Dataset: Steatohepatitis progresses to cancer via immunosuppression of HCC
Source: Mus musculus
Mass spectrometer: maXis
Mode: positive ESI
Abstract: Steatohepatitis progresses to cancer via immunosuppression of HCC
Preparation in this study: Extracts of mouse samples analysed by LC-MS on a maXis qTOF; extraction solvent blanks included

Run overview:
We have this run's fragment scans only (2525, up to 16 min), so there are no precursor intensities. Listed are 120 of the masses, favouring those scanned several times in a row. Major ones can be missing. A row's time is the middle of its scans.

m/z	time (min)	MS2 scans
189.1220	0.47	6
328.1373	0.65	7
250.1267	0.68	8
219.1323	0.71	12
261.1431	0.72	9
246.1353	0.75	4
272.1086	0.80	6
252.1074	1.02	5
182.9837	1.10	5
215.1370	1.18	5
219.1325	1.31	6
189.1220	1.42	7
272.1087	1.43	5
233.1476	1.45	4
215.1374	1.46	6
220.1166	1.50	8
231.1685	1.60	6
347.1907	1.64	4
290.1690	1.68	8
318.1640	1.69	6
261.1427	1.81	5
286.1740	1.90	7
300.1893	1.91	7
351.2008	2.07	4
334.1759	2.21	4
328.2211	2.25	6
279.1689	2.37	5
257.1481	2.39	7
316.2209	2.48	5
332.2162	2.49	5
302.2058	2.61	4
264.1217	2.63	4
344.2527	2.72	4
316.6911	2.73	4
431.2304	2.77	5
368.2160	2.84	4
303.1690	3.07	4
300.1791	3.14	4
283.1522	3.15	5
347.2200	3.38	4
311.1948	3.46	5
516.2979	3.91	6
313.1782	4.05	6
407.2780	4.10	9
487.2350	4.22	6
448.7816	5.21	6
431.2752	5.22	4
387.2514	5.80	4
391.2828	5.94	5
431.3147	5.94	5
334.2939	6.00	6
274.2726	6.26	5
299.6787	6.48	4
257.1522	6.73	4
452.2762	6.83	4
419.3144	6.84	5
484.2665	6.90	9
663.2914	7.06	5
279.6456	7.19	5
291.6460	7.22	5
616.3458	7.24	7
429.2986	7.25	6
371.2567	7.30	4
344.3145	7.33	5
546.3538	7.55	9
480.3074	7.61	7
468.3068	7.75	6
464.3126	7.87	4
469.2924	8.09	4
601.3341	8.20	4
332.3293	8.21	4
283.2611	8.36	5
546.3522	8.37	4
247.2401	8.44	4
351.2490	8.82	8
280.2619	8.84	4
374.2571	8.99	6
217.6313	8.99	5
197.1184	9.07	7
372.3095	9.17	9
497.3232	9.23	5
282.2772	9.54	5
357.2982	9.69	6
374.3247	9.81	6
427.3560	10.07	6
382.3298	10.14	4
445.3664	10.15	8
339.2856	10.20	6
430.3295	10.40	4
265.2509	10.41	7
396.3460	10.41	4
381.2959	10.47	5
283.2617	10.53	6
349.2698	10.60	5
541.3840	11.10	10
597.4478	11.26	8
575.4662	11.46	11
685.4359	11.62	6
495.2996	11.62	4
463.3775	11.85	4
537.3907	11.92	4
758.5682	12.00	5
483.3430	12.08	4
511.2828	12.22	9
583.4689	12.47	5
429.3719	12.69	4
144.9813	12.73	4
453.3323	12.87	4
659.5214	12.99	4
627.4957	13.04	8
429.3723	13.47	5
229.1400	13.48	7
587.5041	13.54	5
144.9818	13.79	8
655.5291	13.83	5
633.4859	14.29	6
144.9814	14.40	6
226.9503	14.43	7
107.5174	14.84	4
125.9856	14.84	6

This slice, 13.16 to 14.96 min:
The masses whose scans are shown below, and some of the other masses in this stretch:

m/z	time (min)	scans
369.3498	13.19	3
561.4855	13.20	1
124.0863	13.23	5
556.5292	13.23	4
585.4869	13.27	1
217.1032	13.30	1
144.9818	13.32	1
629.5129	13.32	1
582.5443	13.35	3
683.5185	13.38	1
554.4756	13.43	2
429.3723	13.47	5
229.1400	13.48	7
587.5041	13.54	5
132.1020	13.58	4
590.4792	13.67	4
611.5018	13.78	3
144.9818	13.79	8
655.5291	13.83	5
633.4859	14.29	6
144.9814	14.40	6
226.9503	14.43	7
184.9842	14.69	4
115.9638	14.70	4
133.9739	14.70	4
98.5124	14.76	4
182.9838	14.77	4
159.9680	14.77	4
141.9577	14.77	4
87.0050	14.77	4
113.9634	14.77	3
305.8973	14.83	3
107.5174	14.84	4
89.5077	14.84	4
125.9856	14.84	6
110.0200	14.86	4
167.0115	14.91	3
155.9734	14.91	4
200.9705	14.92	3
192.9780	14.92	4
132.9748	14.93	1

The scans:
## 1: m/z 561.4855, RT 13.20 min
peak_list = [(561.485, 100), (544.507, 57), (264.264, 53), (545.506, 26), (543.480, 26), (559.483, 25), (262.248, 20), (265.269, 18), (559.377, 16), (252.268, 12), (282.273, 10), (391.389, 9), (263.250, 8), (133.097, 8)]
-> Composition C34H66NaO4+; not identified further. This ion alone may not settle the call. Some main peaks are unassigned, so the spectrum may be mixed.

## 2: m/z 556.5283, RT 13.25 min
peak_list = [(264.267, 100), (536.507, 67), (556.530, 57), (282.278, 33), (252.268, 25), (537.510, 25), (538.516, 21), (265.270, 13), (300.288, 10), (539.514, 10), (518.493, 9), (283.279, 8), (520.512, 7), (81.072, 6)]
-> Likely the lipid Cer 34:0;O3 (C34H69NO4, [M+H]+). Confidence 0.71.
Fragment ions: 556.530 = C34H70NO4+ (precursor); 538.516 = C34H68NO3+; 300.288 = C18H38NO2+; 282.278 = C18H36NO+; 264.267 = C18H34N+; 252.268 = C17H34N+

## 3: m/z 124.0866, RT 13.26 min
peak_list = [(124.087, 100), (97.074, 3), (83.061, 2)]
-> Best ion formula, uncertain: C6H10N3+. This scan alone may not settle the call. Confidence 0.88.
Fragment ions: 124.087 = C6H10N3+ (precursor); 97.074 = C5H9N2+

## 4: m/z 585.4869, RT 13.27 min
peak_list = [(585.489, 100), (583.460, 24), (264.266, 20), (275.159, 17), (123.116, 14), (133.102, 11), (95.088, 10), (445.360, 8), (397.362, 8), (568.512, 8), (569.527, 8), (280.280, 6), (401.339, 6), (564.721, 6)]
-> Best ion formula, uncertain: C38H65O4+. This scan alone may not settle the call.

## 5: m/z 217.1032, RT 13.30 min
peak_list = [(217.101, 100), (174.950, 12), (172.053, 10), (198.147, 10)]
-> Likely inorganic or metal-containing ion. This scan alone may not settle the call. Confidence 0.78.

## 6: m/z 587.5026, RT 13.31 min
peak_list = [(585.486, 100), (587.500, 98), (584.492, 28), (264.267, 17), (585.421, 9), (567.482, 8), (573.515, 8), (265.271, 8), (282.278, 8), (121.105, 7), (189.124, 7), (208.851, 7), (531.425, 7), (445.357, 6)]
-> Best ion formula, uncertain: C38H67O4+. This scan alone may not settle the call.

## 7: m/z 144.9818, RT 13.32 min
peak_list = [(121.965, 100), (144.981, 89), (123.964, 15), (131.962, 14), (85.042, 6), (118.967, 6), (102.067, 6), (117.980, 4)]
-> Likely inorganic or metal-containing ion. Confidence 0.80.

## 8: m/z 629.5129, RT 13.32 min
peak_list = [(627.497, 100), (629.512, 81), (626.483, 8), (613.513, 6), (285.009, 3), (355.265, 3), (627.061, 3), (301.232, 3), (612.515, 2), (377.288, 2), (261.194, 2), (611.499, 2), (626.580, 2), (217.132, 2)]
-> Best ion formula, uncertain: C38H70NaO5+. This ion alone may not settle the call.

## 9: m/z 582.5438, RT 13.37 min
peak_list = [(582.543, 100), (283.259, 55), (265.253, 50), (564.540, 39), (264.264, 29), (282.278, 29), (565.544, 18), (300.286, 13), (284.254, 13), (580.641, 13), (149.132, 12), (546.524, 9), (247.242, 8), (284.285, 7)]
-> Composition C36H72NO4+; not identified further.

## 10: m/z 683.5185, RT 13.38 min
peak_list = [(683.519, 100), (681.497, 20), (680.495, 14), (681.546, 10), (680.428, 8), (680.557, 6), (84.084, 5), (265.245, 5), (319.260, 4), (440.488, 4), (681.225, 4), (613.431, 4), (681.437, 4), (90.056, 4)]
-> Small ions: 90.056 C3H8NO2+. No confident formula. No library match.

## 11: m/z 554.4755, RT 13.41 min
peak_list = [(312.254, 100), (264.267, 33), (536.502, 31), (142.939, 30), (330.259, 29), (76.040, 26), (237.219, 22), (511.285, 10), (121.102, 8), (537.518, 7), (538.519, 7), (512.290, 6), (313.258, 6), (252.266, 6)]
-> Best ion formula, uncertain: C33H64NO5+. Confidence 0.66.
Structure candidates for C33H63NO5 [M+H]+, most likely first: Topostin B-553, CCCCCCCCCCCCCC(CC(=O)NCC(=O)O)OC(=O)CCCCCCCCCCCC(C)C (0.21); not listed (0.79)
Fragment ions: 312.254 = C18H34NO3+; 264.267 = C18H34N+; 252.266 = C17H34N+; 237.219 = C16H29O+; 76.040 = C2H6NO2+

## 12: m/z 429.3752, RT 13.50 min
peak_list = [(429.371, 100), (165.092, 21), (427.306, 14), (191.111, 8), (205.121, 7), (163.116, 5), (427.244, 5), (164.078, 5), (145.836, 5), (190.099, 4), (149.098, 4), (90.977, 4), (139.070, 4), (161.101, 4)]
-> No confident formula. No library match.

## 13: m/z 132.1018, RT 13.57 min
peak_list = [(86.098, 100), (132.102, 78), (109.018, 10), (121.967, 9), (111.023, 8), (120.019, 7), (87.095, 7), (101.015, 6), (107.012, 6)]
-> Composition C6H14NO2+; not identified further. This scan alone may not settle the call.

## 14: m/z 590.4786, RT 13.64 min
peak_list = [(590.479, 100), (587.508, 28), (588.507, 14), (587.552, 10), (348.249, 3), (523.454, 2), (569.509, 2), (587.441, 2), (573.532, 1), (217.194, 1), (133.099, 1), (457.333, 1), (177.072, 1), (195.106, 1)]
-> Best ion formula, uncertain: C36H64NO5+. This scan alone may not settle the call.

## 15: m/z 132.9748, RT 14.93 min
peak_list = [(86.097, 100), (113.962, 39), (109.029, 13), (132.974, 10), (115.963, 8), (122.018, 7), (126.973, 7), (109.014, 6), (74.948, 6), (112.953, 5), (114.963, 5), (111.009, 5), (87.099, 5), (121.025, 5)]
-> No confident formula. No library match.

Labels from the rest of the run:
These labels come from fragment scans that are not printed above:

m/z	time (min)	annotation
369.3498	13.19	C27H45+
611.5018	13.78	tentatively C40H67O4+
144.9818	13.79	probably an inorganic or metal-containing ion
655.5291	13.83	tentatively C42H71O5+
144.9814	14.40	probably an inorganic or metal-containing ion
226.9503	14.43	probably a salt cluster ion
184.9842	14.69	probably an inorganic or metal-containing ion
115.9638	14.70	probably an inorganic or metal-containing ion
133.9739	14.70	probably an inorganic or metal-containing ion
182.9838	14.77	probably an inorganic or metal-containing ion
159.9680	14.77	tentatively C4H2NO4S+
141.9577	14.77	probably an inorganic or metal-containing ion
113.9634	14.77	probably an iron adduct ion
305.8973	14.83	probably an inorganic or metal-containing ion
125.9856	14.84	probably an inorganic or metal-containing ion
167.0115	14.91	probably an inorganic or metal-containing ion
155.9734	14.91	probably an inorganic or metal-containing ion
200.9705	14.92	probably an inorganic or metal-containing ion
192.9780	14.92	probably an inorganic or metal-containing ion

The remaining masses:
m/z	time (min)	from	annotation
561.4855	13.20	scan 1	probably C34H66NaO4+ (the spectrum may be mixed)
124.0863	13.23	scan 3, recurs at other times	tentatively C6H10N3+ (perhaps background, or a peak's tail)
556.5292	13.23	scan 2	likely Cer 34:0;O3, C34H69NO4 [M+H]+
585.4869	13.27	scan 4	tentatively C38H65O4+
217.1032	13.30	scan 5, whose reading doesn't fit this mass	not assigned
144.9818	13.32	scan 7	probably an inorganic or metal-containing ion
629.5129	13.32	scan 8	tentatively C38H70NaO5+
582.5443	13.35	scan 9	probably C36H72NO4+
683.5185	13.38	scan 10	not assigned
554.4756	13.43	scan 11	tentatively C33H64NO5+
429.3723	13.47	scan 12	not assigned
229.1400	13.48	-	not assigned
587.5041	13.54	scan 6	tentatively C38H67O4+
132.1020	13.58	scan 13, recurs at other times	probably C6H14NO2+ (perhaps background, or a peak's tail)
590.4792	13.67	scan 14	tentatively C36H64NO5+
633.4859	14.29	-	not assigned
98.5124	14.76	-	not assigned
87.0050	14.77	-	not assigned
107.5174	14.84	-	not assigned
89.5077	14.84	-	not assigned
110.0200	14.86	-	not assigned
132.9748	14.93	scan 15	not assigned